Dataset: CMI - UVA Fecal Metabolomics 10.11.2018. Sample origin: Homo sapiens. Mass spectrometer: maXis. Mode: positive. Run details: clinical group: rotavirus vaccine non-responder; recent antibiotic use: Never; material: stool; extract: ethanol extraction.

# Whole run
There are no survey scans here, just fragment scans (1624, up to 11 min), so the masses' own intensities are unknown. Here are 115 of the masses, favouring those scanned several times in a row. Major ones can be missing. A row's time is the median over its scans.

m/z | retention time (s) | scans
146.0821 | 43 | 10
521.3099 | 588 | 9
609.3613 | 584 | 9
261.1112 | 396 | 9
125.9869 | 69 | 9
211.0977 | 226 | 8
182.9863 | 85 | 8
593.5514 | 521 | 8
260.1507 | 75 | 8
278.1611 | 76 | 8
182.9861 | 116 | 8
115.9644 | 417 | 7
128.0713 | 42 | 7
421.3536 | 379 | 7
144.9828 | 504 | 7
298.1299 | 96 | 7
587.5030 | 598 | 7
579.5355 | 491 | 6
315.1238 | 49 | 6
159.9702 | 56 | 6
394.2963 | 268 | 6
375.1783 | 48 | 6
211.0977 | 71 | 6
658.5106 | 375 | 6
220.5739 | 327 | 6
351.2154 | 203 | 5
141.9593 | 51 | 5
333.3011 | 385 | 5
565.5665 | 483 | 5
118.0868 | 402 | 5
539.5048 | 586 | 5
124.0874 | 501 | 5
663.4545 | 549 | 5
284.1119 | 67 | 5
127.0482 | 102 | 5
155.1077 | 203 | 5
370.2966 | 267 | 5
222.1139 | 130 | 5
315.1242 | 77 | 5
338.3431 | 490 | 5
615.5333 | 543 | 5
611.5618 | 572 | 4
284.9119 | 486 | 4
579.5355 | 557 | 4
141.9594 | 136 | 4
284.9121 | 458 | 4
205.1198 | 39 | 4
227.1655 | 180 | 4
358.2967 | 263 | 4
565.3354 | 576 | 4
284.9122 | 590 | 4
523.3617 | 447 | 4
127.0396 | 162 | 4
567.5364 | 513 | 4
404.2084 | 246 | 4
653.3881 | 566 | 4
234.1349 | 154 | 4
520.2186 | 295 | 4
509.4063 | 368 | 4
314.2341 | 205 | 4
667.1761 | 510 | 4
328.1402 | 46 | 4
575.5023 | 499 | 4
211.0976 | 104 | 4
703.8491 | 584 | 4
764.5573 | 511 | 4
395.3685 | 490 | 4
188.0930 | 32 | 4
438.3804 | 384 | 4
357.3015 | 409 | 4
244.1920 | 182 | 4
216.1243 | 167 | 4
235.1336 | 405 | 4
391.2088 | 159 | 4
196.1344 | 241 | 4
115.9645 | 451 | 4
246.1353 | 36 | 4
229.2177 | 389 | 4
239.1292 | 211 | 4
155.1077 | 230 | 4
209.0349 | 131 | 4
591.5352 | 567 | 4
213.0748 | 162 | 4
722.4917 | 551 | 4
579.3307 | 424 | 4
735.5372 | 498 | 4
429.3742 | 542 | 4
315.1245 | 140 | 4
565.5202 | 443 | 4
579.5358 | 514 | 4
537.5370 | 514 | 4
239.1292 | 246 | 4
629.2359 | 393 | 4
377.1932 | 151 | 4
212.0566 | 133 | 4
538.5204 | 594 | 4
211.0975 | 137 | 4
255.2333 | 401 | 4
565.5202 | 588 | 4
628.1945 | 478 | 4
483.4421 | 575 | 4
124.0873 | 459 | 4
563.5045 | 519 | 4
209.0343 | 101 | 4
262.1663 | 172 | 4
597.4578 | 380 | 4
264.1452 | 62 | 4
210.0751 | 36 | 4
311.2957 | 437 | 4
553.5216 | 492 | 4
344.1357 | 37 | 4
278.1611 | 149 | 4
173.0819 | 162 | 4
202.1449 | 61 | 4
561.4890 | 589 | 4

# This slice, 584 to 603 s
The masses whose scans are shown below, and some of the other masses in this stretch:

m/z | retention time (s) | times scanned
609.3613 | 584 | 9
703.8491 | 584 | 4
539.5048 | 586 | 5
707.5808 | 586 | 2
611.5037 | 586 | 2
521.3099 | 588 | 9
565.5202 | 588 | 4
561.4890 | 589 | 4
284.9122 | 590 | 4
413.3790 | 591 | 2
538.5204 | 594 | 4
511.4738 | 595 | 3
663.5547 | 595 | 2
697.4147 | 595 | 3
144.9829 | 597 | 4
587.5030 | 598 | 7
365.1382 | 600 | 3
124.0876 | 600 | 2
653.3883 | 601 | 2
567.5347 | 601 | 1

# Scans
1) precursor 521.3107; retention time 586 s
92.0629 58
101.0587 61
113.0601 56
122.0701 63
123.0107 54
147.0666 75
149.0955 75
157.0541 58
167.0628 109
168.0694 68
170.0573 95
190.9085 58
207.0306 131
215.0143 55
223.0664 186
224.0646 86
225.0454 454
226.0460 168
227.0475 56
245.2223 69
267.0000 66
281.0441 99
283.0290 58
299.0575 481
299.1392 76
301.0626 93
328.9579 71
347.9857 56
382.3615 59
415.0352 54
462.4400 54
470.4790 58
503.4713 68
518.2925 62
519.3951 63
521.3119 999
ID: Likely siloxane background ion. This scan alone may not settle the call. Estimated probability 0.93.

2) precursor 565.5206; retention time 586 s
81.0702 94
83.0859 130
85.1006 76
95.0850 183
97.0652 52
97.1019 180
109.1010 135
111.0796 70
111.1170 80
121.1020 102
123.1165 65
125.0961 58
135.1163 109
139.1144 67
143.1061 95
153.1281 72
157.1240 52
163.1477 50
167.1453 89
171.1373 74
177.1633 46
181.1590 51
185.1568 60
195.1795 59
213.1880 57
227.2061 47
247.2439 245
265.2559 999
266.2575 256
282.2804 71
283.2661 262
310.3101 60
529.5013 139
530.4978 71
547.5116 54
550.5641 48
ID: Ion formula C36H69O4+; adduct and structure open. This scan alone may not settle the call.

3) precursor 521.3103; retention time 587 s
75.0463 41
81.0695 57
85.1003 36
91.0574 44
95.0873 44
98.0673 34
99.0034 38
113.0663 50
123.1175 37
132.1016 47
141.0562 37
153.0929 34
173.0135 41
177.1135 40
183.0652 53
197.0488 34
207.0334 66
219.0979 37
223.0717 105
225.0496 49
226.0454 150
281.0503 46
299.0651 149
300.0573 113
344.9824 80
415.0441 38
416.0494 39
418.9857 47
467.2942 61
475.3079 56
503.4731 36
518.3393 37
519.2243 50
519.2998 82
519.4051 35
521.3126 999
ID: Small ions: 123.1175 C9H15+, 81.0695 C6H9+.

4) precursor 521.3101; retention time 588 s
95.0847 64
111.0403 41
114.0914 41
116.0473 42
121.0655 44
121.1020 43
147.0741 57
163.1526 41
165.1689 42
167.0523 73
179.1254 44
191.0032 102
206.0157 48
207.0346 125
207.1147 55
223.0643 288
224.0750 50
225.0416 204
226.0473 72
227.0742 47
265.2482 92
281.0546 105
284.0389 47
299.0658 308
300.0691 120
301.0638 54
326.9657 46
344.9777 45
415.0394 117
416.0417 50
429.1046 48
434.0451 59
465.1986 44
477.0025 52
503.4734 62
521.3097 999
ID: Likely siloxane background ion. This scan alone may not settle the call. Estimated probability 0.93.

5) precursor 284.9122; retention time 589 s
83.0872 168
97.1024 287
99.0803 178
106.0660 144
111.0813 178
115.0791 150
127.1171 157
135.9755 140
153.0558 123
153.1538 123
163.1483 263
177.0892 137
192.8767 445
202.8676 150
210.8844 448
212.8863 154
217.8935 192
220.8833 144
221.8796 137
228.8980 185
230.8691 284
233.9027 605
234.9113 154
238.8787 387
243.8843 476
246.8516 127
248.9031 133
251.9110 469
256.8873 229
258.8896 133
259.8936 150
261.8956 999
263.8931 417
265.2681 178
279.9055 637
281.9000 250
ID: Likely inorganic or metal-containing ion. Estimated probability 0.65.

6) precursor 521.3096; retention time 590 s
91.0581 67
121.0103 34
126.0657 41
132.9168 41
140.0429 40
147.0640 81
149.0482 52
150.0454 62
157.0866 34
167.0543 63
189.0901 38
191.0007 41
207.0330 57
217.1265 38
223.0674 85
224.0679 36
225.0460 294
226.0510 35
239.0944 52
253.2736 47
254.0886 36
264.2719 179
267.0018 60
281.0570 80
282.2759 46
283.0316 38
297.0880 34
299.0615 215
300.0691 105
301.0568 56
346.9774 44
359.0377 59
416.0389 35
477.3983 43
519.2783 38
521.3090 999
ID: Small ions: 157.0866 C8H13O3+.

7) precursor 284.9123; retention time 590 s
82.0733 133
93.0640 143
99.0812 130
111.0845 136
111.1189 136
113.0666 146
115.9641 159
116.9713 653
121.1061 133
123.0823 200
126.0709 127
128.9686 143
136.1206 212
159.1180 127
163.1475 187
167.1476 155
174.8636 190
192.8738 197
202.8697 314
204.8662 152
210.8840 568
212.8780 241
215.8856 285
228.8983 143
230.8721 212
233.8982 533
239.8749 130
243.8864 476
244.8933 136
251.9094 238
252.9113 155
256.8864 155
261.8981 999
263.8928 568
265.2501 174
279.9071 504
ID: Likely inorganic or metal-containing ion. Estimated probability 0.65.

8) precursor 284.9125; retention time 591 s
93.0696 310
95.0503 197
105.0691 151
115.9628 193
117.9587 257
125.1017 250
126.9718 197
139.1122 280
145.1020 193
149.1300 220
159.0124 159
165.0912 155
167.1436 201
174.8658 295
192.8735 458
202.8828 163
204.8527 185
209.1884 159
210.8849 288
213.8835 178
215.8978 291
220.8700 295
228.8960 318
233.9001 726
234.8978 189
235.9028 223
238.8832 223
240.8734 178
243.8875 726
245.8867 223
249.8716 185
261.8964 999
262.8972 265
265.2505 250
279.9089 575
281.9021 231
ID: Likely inorganic or metal-containing ion. Estimated probability 0.65.

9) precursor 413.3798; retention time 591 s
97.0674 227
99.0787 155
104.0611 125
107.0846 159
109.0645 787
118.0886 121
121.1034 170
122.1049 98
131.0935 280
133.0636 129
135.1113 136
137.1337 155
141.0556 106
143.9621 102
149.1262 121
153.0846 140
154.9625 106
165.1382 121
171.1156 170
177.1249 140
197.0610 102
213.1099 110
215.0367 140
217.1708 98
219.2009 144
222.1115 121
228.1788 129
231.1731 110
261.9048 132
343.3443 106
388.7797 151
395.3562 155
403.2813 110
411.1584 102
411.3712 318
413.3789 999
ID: Ion formula probably C29H49O+. Much of the strong signal is not assigned to this ion.

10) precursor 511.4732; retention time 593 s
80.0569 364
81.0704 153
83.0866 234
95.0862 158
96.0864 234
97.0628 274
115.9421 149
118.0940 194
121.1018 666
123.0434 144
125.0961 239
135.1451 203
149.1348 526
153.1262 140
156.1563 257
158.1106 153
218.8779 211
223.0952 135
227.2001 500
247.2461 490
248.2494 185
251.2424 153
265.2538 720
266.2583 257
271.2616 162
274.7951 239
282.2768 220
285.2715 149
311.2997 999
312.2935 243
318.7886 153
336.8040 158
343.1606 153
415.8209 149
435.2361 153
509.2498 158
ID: Ion formula probably C32H63O4+. Much of the strong signal is not assigned to this ion.

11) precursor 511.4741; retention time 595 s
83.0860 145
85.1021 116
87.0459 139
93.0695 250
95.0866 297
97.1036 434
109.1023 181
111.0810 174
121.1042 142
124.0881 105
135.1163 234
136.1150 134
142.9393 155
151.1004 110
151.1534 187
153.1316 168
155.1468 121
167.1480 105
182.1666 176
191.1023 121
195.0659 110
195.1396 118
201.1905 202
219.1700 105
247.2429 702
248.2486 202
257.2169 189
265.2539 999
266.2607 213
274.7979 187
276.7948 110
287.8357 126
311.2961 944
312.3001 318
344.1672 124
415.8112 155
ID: Ion formula probably C32H63O4+. Estimated probability 0.85.
Peak assignments:
311.2961 C20H39O2+
265.2539 C18H33O+
247.2429 C18H31+
195.1396 C12H19O2+
111.0810 C7H11O+
109.1023 C8H13+
95.0866 C7H11+
93.0695 C7H9+
85.1021 C6H13+
83.0860 C6H11+

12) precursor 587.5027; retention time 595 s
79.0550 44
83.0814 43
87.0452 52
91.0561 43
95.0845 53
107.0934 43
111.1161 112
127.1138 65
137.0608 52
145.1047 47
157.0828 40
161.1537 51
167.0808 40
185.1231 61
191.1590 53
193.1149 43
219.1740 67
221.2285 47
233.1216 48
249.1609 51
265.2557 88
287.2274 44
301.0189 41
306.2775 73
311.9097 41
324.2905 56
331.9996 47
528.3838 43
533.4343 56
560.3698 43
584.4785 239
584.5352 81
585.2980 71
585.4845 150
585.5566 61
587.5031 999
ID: Ion formula probably C38H67O4+. This scan alone may not settle the call.

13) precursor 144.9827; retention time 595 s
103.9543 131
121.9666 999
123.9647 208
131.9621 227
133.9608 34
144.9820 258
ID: Likely inorganic or metal-containing ion. Estimated probability 0.80.

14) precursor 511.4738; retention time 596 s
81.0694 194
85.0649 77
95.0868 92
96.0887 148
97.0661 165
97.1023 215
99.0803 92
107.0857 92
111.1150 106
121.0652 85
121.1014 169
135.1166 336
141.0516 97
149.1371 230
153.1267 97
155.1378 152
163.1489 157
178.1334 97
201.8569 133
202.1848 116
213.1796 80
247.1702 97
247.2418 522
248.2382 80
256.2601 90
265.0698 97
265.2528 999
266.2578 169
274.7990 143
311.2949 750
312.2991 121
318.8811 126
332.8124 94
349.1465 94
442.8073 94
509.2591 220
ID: Ion formula probably C32H63O4+. Estimated probability 0.87. Class: Fatty Acyls.
Peak assignments:
311.2949 C20H39O2+
265.2528 C18H33O+
163.1489 C12H19+
135.1166 C10H15+
121.1014 C9H13+
121.0652 C8H9O+
107.0857 C8H11+
99.0803 C6H11O+
97.1023 C7H13+
97.0661 C6H9O+
95.0868 C7H11+
85.0649 C5H9O+
81.0694 C6H9+

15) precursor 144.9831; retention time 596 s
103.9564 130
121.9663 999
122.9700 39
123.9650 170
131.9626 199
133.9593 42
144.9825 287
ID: Likely inorganic or metal-containing ion. Estimated probability 0.80.

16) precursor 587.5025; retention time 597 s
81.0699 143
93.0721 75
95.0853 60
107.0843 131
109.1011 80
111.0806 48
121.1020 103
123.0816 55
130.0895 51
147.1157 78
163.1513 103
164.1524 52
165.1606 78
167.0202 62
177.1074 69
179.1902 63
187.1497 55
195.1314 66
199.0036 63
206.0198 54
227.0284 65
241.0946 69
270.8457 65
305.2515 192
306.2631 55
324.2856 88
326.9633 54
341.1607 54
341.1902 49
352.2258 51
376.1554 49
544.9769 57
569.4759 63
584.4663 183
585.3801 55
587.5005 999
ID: Ion formula probably C36H68NaO4+.

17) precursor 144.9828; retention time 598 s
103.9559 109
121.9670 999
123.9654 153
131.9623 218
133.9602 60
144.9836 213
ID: Likely inorganic or metal-containing ion. This scan alone may not settle the call. Estimated probability 0.71.

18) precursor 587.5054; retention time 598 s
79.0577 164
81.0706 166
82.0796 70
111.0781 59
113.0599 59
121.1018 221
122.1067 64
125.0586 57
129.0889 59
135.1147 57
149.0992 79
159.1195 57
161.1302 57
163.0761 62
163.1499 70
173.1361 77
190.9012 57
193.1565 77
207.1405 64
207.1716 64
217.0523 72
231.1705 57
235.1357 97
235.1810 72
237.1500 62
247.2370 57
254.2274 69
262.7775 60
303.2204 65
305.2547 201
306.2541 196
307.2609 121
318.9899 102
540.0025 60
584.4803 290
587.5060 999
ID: Ion formula probably C38H67O4+.

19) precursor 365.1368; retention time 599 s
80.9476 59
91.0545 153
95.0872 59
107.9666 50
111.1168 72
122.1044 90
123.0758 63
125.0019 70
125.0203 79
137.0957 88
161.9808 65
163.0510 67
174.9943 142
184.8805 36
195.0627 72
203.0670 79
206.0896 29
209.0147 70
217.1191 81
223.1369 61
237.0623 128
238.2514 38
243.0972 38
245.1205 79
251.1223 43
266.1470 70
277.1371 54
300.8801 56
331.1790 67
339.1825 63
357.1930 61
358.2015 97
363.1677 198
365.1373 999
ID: Ion formula probably C20H22NaO5+. This scan alone may not settle the call.

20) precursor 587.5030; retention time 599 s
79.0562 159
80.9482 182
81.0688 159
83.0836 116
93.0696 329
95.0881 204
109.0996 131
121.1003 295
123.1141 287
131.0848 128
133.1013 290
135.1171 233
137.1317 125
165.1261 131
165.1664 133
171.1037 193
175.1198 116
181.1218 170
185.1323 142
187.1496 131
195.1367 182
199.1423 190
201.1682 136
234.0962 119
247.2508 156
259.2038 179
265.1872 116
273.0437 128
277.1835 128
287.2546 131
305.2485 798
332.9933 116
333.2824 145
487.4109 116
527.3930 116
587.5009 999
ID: Ion formula probably C36H68NaO4+. This scan alone may not settle the call.

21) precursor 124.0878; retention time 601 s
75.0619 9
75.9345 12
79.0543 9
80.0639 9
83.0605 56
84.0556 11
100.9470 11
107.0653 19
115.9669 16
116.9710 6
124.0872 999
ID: Ion formula probably C6H10N3+.

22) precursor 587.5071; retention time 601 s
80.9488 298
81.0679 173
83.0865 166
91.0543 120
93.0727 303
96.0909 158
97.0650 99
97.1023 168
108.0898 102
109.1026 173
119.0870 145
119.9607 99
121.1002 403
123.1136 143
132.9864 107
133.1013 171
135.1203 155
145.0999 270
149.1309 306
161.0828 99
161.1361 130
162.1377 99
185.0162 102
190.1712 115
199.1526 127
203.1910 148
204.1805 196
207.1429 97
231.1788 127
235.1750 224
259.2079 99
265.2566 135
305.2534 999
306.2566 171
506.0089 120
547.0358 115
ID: Ion formula probably C38H67O4+. Much of the strong signal is not assigned to this ion.

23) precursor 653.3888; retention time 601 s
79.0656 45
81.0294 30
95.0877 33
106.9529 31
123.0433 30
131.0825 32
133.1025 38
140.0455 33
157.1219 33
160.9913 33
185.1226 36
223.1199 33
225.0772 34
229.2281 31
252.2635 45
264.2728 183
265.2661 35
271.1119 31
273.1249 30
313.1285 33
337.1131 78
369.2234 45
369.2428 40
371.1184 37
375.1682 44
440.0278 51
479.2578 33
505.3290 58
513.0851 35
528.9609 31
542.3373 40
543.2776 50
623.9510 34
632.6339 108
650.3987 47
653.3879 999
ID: Small ions: 140.0455 C5H6N3O2+, 133.1025 C10H13+.

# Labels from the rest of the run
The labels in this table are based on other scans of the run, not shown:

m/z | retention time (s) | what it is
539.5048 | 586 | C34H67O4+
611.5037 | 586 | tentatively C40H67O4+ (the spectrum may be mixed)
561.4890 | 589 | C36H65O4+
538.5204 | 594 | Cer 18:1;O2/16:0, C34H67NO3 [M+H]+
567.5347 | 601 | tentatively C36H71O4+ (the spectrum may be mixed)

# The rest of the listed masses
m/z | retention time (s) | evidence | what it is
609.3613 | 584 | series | likely a PEG-type polymer or detergent, one of a series with steps of C2H4O
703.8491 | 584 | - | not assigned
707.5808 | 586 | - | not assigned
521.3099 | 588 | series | likely a PEG-type polymer or detergent, one of a series with steps of C2H4O
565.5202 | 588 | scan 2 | probably C36H69O4+
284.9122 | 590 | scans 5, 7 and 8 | probably an inorganic or metal-containing ion
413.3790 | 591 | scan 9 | tentatively C29H49O+ (the spectrum may be mixed)
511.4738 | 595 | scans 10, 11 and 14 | tentatively C32H63O4+ (the spectrum may be mixed)
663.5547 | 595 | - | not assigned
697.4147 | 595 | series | likely a PEG-type polymer or detergent, one of a series with steps of C2H4O
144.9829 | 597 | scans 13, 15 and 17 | probably an inorganic or metal-containing ion
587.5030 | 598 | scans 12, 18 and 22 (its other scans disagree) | tentatively C38H67O4+
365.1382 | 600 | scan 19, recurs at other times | tentatively C20H22NaO5+ (perhaps background, or a peak's tail)
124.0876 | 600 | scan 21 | tentatively C6H10N3+
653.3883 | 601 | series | likely a PEG-type polymer or detergent, one of a series with steps of C2H4O